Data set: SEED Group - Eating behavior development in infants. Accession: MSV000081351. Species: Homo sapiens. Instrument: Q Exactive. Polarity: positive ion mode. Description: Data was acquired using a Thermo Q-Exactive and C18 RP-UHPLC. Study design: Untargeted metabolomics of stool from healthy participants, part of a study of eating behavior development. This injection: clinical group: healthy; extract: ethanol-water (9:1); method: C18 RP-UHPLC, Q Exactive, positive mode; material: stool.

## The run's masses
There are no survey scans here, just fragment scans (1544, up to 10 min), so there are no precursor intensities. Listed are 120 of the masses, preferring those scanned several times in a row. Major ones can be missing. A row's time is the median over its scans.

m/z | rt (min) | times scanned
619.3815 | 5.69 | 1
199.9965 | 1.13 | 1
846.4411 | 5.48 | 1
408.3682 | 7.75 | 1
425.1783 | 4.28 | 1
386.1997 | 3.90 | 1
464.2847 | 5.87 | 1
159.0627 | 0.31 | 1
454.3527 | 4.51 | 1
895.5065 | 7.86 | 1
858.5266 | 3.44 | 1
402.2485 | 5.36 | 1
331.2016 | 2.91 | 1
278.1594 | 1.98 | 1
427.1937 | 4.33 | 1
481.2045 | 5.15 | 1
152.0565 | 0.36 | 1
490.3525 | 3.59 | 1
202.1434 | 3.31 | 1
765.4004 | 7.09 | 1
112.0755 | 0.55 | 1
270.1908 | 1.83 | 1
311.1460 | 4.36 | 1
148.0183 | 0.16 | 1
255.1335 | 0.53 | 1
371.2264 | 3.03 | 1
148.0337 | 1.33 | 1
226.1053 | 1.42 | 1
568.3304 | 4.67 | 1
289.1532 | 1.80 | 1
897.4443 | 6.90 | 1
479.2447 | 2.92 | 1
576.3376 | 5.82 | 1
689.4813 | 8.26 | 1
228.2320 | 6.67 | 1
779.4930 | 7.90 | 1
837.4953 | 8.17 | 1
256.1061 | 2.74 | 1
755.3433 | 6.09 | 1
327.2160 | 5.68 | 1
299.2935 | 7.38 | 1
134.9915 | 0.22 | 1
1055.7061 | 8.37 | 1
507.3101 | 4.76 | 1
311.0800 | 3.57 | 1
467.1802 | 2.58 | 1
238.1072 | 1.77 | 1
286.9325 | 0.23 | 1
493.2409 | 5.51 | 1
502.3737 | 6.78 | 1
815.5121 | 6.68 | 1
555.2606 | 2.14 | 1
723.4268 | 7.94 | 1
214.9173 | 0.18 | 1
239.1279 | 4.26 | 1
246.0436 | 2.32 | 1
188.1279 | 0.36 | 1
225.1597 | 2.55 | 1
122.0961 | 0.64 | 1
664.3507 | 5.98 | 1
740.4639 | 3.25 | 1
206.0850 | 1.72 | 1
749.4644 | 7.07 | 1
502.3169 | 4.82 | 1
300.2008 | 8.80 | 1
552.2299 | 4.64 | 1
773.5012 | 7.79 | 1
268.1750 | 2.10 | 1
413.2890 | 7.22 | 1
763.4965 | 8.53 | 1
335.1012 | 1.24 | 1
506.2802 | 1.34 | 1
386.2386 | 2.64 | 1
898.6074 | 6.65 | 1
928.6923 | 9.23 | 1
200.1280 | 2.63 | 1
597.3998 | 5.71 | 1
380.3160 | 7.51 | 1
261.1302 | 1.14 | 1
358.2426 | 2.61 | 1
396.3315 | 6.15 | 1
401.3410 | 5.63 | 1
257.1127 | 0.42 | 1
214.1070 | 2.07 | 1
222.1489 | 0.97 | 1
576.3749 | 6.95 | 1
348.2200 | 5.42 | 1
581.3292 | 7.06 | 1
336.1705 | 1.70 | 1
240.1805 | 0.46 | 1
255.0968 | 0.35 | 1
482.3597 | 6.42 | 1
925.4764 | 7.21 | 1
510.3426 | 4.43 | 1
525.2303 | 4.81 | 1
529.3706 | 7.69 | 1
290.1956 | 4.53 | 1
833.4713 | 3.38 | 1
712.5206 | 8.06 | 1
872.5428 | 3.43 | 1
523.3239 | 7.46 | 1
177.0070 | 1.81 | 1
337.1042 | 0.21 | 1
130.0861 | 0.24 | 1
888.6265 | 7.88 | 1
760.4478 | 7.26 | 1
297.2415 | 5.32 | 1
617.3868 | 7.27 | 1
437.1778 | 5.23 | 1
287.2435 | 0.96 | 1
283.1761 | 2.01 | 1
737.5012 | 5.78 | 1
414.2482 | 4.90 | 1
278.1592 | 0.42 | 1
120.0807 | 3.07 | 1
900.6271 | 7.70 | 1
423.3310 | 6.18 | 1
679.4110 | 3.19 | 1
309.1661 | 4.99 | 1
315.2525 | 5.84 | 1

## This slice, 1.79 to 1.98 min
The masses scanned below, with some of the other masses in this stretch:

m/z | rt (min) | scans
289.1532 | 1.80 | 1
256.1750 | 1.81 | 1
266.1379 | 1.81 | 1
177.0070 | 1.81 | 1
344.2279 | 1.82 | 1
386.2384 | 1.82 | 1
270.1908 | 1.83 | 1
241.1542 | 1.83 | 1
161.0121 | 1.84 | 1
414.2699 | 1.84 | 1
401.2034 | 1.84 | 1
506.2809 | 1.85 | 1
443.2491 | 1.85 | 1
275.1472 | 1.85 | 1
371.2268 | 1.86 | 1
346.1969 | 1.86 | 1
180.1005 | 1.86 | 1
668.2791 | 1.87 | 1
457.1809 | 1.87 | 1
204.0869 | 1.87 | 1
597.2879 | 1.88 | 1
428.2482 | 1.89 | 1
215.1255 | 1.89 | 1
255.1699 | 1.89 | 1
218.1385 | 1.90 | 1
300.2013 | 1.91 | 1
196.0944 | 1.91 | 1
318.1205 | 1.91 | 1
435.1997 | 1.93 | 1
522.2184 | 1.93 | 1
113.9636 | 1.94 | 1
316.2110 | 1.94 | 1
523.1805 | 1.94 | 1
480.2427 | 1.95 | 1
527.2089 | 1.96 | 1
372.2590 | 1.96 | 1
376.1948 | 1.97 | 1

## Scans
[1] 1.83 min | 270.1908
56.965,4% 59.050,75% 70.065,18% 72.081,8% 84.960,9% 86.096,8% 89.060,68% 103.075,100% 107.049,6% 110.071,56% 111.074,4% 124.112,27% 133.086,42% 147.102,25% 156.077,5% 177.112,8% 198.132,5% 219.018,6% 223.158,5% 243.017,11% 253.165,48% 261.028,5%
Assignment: Composition C11H28NO6+; not identified further.
Peak formulas, by exact mass:
  59.050 = C3H7O+
  89.060 = C4H9O2+
  103.075 = C5H11O2+
  107.049 = C7H7O+
  147.102 = C7H15O3+
  177.112 = C8H17O4+
  253.165 = C11H25O6+ (loss of NH3)

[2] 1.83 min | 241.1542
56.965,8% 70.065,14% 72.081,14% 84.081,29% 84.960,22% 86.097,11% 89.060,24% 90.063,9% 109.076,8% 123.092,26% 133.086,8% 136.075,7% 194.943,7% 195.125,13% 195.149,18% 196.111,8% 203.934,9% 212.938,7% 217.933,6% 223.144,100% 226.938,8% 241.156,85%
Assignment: Ion C12H21N2O3+, likely [M+H]+ of C12H20N2O3; structure open.
Peak formulas, by exact mass:
  70.065 = C4H8N+ (loss of C8H13NO3)
  72.081 = C4H10N+ (loss of C8H11NO3)
  84.081 = C5H10N+ (loss of C7H11NO3)
  86.097 = C5H12N+ (loss of C7H9NO3)
  109.076 = C6H9N2+ (loss of C6H12O3)
  123.092 = C7H11N2+ (loss of C5H10O3)
  136.075 = C8H10NO+ (loss of C4H11NO2)
  195.125 = C11H17NO2+•
  195.149 = C11H19N2O+ (loss of CH2O2)
  223.144 = C12H19N2O2+ (loss of H2O)
  241.156 = precursor

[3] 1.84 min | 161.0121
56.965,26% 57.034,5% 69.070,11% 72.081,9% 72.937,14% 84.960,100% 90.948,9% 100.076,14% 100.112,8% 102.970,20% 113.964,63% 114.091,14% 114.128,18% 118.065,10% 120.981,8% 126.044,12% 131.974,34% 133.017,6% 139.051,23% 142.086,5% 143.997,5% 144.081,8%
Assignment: Probably not a sample metabolite as such: calcium adduct ion, CaC4H9O4+.

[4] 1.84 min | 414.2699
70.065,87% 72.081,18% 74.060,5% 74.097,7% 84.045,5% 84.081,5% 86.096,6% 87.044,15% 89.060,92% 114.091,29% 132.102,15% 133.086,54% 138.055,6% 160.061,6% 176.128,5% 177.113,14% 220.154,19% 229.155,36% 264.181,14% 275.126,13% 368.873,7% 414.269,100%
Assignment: Best ion formula, uncertain: C18H40NO9+.
Peak formulas, by exact mass:
  70.065 = C4H8N+
  72.081 = C4H10N+
  74.060 = C3H8NO+
  74.097 = C4H12N+
  84.045 = C4H6NO+
  84.081 = C5H10N+
  86.096 = C5H12N+
  87.044 = C4H7O2+
  89.060 = C4H9O2+
  114.091 = C6H12NO+
  132.102 = C6H14NO2+
  138.055 = C7H8NO2+
  160.061 = C6H10NO4+
  176.128 = C8H18NO3+
  177.113 = C8H17O4+
  220.154 = C10H22NO4+ (loss of C8H18O5)
  264.181 = C12H26NO5+ (loss of C6H14O4)
  414.269 = precursor

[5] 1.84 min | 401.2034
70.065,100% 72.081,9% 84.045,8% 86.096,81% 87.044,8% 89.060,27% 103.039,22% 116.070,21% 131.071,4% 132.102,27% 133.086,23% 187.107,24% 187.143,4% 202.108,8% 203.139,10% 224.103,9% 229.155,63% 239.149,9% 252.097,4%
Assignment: Best ion formula, uncertain: C17H29N4O7+. This scan alone may not settle the call.
Peak formulas, by exact mass:
  70.065 = C4H8N+
  72.081 = C4H10N+
  84.045 = C4H6NO+
  86.096 = C5H12N+
  87.044 = C4H7O2+
  89.060 = C4H9O2+
  103.039 = C4H7O3+
  116.070 = C5H10NO2+
  131.071 = C6H11O3+
  132.102 = C6H14NO2+
  187.107 = C8H15N2O3+
  187.143 = C9H19N2O2+
  202.108 = C9H16NO4+ (loss of C8H13N3O3)
  203.139 = C9H19N2O3+ (loss of C8H10N2O4)
  224.103 = C10H14N3O3+ (loss of C7H15NO4)
  229.155 = C11H21N2O3+ (loss of C6H8N2O4)
  239.149 = C10H23O6+ (loss of C7H6N4O)
  252.097 = C11H14N3O4+ (loss of C6H15NO3)

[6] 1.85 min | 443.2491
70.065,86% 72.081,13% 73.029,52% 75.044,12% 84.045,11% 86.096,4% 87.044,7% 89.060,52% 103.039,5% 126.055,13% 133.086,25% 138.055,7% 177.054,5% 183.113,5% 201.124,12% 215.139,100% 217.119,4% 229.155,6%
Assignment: Ion C20H35N4O7+, likely [M+H]+ of C20H34N4O7; structure open. Class: Polypeptides.
Peak formulas, by exact mass:
  70.065 = C4H8N+
  72.081 = C4H10N+
  73.029 = C3H5O2+
  75.044 = C3H7O2+
  84.045 = C4H6NO+
  86.096 = C5H12N+
  87.044 = C4H7O2+
  89.060 = C4H9O2+
  103.039 = C4H7O3+
  126.055 = C6H8NO2+
  138.055 = C7H8NO2+
  177.054 = C10H9O3+
  183.113 = C9H15N2O2+
  201.124 = C9H17N2O3+
  215.139 = C10H19N2O3+
  217.119 = C9H17N2O4+
  229.155 = C11H21N2O3+

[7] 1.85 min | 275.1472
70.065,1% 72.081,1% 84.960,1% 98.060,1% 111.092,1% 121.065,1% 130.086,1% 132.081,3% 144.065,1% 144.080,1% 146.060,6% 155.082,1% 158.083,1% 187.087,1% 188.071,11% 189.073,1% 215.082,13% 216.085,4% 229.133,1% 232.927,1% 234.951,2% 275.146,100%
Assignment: Best ion formula, uncertain: C11H24NaO6+. Another ion of the same compound would help confirm this.

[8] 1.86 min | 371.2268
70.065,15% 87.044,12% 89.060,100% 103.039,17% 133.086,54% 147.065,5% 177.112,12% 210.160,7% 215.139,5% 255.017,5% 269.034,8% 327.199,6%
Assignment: Low-mass fragments fit 103.039 C4H7O3+, 89.060 C4H9O2+, 87.044 C4H7O2+, 70.065 C4H8N+. Commonly read as 89.060 (polyethylene glycol unit), 70.065 (proline immonium), though other structures fit. Formula: undetermined. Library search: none.

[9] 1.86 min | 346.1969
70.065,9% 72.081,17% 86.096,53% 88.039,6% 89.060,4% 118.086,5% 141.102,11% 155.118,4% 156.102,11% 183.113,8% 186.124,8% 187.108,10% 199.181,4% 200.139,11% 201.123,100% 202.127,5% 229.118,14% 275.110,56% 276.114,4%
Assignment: Tentatively Asp-Leu-Val, CC(C)CC(NC(=O)C(N)CC(=O)O)C(=O)NC(C(=O)O)C(C)C or a related isomer (C15H27N3O6, [M+H]+).
Peak formulas, by exact mass:
  70.065 = C4H8N+
  72.081 = C4H10N+
  86.096 = C5H12N+
  88.039 = C3H6NO2+
  89.060 = C4H9O2+
  118.086 = C5H12NO2+
  141.102 = C7H13N2O+
  155.118 = C8H15N2O+ (loss of C7H13NO5)
  156.102 = C8H14NO2+ (loss of C7H14N2O4)
  183.113 = C9H15N2O2+ (loss of C6H13NO4)
  186.124 = C8H16N3O2+ (loss of C7H12O4)
  187.108 = C8H15N2O3+ (loss of C7H13NO3)
  199.181 = C11H23N2O+ (loss of C4H5NO5)
  200.139 = C9H18N3O2+ (loss of C6H10O4)
  201.123 = C9H17N2O3+ (loss of C6H11NO3)
  229.118 = C10H17N2O4+ (loss of C5H11NO2)
  275.110 = C10H17N3O6+•
Possible structures for C15H27N3O6 [M+H]+ (probability):
  8% Asp-Leu-Val, CC(C)CC(NC(=O)C(N)CC(=O)O)C(=O)NC(C(=O)O)C(C)C
  7% Asp-Ile-Val, CCC(C)C(NC(=O)C(N)CC(=O)O)C(=O)NC(C(=O)O)C(C)C
  85% something else

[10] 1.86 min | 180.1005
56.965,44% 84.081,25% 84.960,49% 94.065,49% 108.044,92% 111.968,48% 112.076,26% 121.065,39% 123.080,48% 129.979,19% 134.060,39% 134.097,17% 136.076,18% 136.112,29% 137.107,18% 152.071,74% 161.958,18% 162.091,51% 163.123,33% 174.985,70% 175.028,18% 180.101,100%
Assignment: Ion C10H14NO2+, likely [M+H]+ of C10H13NO2; structure open.
Peak formulas, by exact mass:
  84.081 = C5H10N+ (loss of C5H4O2)
  94.065 = C6H8N+ (loss of C4H6O2)
  108.044 = C6H6NO+ (loss of C4H8O)
  112.076 = C6H10NO+ (loss of C4H4O)
  121.065 = C8H9O+ (loss of C2H5NO)
  123.080 = C8H11O+ (loss of C2H3NO)
  134.060 = C8H8NO+ (loss of C2H6O)
  134.097 = C9H12N+ (loss of CH2O2)
  136.076 = C8H10NO+ (loss of C2H4O)
  136.112 = C9H14N+ (loss of CO2)
  152.071 = C8H10NO2+ (loss of C2H4)
  162.091 = C10H12NO+ (loss of H2O)
  180.101 = precursor
Possible structures for C10H13NO2 [M+H]+ (probability):
  13% phenacetin, CCOc1ccc(NC(C)=O)cc1
  87% something else

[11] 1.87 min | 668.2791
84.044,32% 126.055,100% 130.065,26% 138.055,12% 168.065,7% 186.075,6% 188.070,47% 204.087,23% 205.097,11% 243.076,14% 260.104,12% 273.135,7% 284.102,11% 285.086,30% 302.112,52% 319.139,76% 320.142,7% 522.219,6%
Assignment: Ion C29H42N5O13+, likely [M+H]+ of C29H41N5O13; structure open.
Peak formulas, by exact mass:
  84.044 = C4H6NO+
  126.055 = C6H8NO2+
  130.065 = C9H8N+
  138.055 = C7H8NO2+
  168.065 = C8H10NO3+
  188.070 = C11H10NO2+
  204.087 = C8H14NO5+
  205.097 = C11H13N2O2+
  243.076 = C13H11N2O3+
  260.104 = C13H14N3O3+
  273.135 = C14H17N4O2+
  284.102 = C15H14N3O3+
  285.086 = C15H13N2O4+
  302.112 = C15H16N3O4+

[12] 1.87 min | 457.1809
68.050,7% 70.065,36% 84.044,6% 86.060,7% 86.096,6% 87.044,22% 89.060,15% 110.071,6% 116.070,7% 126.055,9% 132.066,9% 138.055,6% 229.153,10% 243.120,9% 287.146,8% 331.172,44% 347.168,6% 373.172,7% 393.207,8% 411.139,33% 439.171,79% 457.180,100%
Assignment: Mass differences fit H2O to 439.171, C2H6O to 411.139. Ranked ion formulas (unconfirmed): C21H25N6O6+ 0.61. The first would be C21H24N6O6 as [M+H]+. If C21H25N6O6+: fragments: 439.171 C21H23N6O5+, 411.139 C19H19N6O5+, 287.146 C10H19N6O4+, 243.120 C8H15N6O3+, 138.055 C7H8NO2+, 132.066 C5H10NO3+, 126.055 C6H8NO2+, 116.070 C5H10NO2+, 110.071 C5H8N3+, 87.044 C4H7O2+, 86.096 C5H12N+, 86.060 C4H8NO+, 84.044 C4H6NO+, 70.065 C4H8N+, 68.050 C4H6N+. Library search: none.

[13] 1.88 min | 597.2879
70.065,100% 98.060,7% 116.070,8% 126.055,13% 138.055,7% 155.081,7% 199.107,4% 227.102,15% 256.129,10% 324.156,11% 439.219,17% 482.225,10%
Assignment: Ion C26H41N6O10+, likely [M+H]+ of C26H40N6O10; structure open. Class: Polypeptides.
Peak formulas, by exact mass:
  70.065 = C4H8N+
  98.060 = C5H8NO+
  116.070 = C5H10NO2+
  126.055 = C6H8NO2+
  138.055 = C7H8NO2+
  155.081 = C7H11N2O2+
  199.107 = C9H15N2O3+
  227.102 = C10H15N2O4+
  256.129 = C11H18N3O4+
  324.156 = C15H22N3O5+
  439.219 = C20H31N4O7+ (loss of C6H10N2O3)
  482.225 = C21H32N5O8+ (loss of C5H9NO2)

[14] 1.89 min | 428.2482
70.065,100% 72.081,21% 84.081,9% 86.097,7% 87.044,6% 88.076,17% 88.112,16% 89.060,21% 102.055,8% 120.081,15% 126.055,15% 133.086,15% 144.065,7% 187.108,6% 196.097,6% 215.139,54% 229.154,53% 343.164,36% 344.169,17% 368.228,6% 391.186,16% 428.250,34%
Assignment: Best ion formula, uncertain: C19H34N5O6+. This scan alone may not settle the call.
Peak formulas, by exact mass:
  70.065 = C4H8N+
  72.081 = C4H10N+
  84.081 = C5H10N+
  86.097 = C5H12N+
  87.044 = C4H7O2+
  88.076 = C4H10NO+
  88.112 = C5H14N+
  89.060 = C4H9O2+
  102.055 = C4H8NO2+
  120.081 = C8H10N+
  126.055 = C6H8NO2+
  144.065 = C6H10NO3+
  187.108 = C8H15N2O3+
  196.097 = C10H14NO3+
  215.139 = C10H19N2O3+
  229.154 = C11H21N2O3+ (loss of C8H13N3O3)
  368.228 = C17H30N5O4+ (loss of C2H4O2)
  428.250 = precursor

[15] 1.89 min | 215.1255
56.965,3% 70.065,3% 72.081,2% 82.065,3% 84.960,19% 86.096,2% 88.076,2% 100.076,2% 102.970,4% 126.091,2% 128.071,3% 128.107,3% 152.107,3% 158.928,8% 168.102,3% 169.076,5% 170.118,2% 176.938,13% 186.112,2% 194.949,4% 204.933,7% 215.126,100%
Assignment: Likely inorganic or metal-containing ion. This scan alone may not settle the call.

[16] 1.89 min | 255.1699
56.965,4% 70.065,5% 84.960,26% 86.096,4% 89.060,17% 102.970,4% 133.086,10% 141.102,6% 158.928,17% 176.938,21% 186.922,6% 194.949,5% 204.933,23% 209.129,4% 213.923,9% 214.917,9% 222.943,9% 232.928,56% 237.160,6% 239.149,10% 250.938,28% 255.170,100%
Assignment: Best ion formula, uncertain: C13H23N2O3+. This scan alone may not settle the call. Some main peaks are unassigned, so the spectrum may be mixed.

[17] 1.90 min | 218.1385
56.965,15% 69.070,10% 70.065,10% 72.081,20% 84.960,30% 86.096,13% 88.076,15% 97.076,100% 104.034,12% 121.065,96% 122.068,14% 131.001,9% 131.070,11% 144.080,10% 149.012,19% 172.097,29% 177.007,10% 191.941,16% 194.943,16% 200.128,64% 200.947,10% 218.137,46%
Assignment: Composition C10H20NO4+; not identified further. This scan alone may not settle the call.
Peak formulas, by exact mass:
  69.070 = C5H9+ (loss of C5H11NO4)
  70.065 = C4H8N+ (loss of C6H12O4)
  72.081 = C4H10N+ (loss of C6H10O4)
  86.096 = C5H12N+ (loss of C5H8O4)
  88.076 = C4H10NO+ (loss of C6H10O3)
  104.034 = C3H6NO3+ (loss of C7H14O)
  121.065 = C8H9O+
  131.070 = C6H11O3+ (loss of C4H9NO)
  172.097 = C8H14NO3+ (loss of C2H6O)
  200.128 = C10H18NO3+ (loss of H2O)
  218.137 = precursor

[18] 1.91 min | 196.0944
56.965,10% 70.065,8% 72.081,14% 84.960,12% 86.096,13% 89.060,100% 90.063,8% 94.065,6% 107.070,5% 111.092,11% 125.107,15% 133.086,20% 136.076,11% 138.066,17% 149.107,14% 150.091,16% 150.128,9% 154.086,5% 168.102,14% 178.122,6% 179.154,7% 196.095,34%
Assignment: Ion C8H15NNaO3+, likely [M+Na]+ of C8H15NO3; structure open. Another ion of the same compound would help confirm this.
Peak formulas, by exact mass:
  70.065 = C4H8N+ (loss of C4H7NaO3)
  72.081 = C4H10N+ (loss of C4H5NaO3)
  86.096 = C5H12N+ (loss of C3H3NaO3)
  89.060 = C4H9O2+ (loss of C4H6NNaO)
  94.065 = C6H8N+
  107.070 = C4H11O3+ (loss of C4H4NNa)
  136.076 = C8H10NO+
  154.086 = C8H12NO2+
  196.095 = precursor

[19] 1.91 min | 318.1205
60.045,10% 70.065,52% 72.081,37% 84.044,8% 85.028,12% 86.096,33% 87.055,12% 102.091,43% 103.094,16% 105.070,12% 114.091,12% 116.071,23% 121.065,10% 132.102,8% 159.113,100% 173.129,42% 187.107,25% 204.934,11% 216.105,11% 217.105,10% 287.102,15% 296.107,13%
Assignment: Low-mass fragments fit 173.129 C8H17N2O2+, 159.113 C7H15N2O2+, 121.065 C8H9O+, 116.071 C5H10NO2+, 114.091 C6H12NO+, 105.070 C8H9+, 102.091 C5H12NO+, 87.055 C3H7N2O+, 86.096 C5H12N+, 85.028 C4H5O2+, 84.044 C4H6NO+, 72.081 C4H10N+, 70.065 C4H8N+, 60.045 C2H6NO+. Commonly read as 86.096 (leucine or isoleucine immonium), 70.065 (proline immonium), though other structures fit. Formula: undetermined. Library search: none.

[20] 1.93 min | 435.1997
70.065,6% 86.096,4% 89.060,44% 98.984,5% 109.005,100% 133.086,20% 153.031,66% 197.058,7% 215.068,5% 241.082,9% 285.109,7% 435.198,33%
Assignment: Low-mass fragments fit 89.060 C4H9O2+, 70.065 C4H8N+. Commonly read as 89.060 (polyethylene glycol unit), though other structures fit. Formula: undetermined. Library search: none.

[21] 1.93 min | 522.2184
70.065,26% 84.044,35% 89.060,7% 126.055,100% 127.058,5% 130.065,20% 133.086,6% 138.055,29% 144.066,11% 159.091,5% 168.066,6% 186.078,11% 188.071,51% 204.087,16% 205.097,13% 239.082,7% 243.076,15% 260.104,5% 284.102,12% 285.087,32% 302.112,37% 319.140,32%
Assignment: Ion C23H32N5O9+, likely [M+H]+ of C23H31N5O9; structure open.
Peak formulas, by exact mass:
  70.065 = C4H8N+
  84.044 = C4H6NO+
  89.060 = C4H9O2+
  126.055 = C6H8NO2+
  130.065 = C9H8N+
  138.055 = C7H8NO2+
  144.066 = C6H10NO3+
  159.091 = C10H11N2+
  168.066 = C8H10NO3+
  186.078 = C9H8N5+
  188.071 = C11H10NO2+
  205.097 = C11H13N2O2+
  239.082 = C14H11N2O2+
  243.076 = C13H11N2O3+
  284.102 = C15H14N3O3+
  285.087 = C15H13N2O4+
  302.112 = C12H18N2O7+•
  319.140 = C15H19N4O4+
Possible structures for C23H31N5O9 [M+H]+ (probability):
  20% CC(=O)NC1C(NC(=O)CC(N)C(=O)NC(Cc2c[nH]c3ccccc23)C(=O)O)OC(CO)C(O)C1O (in silico)
  80% something else

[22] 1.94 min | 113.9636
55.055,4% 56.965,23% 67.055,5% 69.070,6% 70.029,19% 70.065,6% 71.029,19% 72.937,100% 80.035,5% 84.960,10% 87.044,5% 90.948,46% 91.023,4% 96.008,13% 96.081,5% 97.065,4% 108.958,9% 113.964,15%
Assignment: Probably not a sample metabolite as such: iron adduct ion, FeC2H4NO+.

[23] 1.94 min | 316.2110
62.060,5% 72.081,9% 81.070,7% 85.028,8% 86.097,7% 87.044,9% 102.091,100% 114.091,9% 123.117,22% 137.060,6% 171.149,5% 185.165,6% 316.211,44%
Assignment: Ion C16H30NO5+, likely [M+H]+ of C16H29NO5; structure open.
Peak formulas, by exact mass:
  62.060 = C2H8NO+
  72.081 = C4H10N+
  81.070 = C6H9+
  85.028 = C4H5O2+
  86.097 = C5H12N+
  87.044 = C4H7O2+
  102.091 = C5H12NO+
  114.091 = C6H12NO+
  123.117 = C9H15+ (loss of C7H15NO5)
  137.060 = C8H9O2+
  316.211 = precursor
Possible structures for C16H29NO5 [M+H]+ (probability):
  5% CC1(C)CC(OC(=O)CCCC(=O)O)CC(C)(C)N1CCO (in silico)
  3% COC(=O)CCC(=O)OCCN1C(C)(C)CC(O)CC1(C)C
  3% COC(=O)CCC(=O)OC1CC(C)(C)N(CCO)C(C)(C)C1 (in silico)
  89% something else

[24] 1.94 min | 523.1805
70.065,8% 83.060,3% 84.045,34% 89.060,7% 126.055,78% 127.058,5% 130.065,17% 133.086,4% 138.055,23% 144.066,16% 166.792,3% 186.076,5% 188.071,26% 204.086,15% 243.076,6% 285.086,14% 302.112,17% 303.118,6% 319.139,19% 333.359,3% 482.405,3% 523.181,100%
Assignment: Low-mass fragments fit 144.066 C6H10NO3+, 130.065 C9H8N+, 126.055 C6H8NO2+, 89.060 C4H9O2+, 84.045 C4H6NO+, 70.065 C4H8N+. Commonly read as 130.065 (indole methylene), 84.045 (glutamate or glutamine fragment), though other structures fit. Formula: undetermined. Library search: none.

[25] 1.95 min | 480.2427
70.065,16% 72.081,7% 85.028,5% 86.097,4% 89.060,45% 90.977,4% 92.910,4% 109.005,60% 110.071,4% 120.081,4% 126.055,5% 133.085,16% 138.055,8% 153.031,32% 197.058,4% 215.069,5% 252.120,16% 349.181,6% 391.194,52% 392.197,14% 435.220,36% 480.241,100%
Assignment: Best ion formula, uncertain: C19H39NNaO11+. Another ion of the same compound would help confirm this.
Peak formulas, by exact mass:
  70.065 = C4H8N+
  72.081 = C4H10N+
  85.028 = C4H5O2+
  86.097 = C5H12N+
  89.060 = C4H9O2+
  120.081 = C8H10N+
  126.055 = C6H8NO2+
  138.055 = C7H8NO2+
  435.220 = C18H36NaO10+ (loss of CH3NO)
  480.241 = precursor

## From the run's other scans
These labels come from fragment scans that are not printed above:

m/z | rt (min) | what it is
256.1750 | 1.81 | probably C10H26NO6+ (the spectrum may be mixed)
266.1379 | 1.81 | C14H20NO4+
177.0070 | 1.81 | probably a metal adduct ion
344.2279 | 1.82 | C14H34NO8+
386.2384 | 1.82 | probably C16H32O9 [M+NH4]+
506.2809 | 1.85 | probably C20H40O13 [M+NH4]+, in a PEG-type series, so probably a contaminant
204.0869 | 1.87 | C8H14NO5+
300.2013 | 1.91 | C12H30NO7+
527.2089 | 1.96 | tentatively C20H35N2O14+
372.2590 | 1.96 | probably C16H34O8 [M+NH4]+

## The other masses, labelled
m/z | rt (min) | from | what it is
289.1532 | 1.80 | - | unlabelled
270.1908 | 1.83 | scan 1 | C11H28NO6+
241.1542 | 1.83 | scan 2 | probably C12H20N2O3 [M+H]+
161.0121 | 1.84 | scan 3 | probably a calcium adduct ion
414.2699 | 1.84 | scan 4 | tentatively C18H40NO9+
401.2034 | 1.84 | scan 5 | tentatively C17H29N4O7+
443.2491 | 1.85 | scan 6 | probably C20H34N4O7 [M+H]+
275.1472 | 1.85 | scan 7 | tentatively C11H24NaO6+
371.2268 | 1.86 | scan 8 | unlabelled
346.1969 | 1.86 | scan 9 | tentatively Asp-Leu-Val or an isomer, C15H27N3O6 [M+H]+
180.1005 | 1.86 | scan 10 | probably C10H13NO2 [M+H]+
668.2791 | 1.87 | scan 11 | probably C29H41N5O13 [M+H]+
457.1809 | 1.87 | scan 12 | unlabelled
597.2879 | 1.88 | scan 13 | probably C26H40N6O10 [M+H]+
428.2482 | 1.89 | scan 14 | tentatively C19H34N5O6+
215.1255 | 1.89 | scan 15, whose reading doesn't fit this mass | unlabelled
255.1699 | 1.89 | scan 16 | tentatively C13H23N2O3+ (the spectrum may be mixed)
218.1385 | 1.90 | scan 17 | probably C10H20NO4+
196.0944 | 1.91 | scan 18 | probably C8H15NO3 [M+Na]+
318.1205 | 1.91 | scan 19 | unlabelled
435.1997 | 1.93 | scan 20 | unlabelled
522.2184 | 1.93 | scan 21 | probably C23H31N5O9 [M+H]+
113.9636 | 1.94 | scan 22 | probably an iron adduct ion
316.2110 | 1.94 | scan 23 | probably C16H29NO5 [M+H]+
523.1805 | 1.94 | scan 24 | unlabelled
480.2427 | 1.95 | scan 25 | tentatively C19H39NNaO11+
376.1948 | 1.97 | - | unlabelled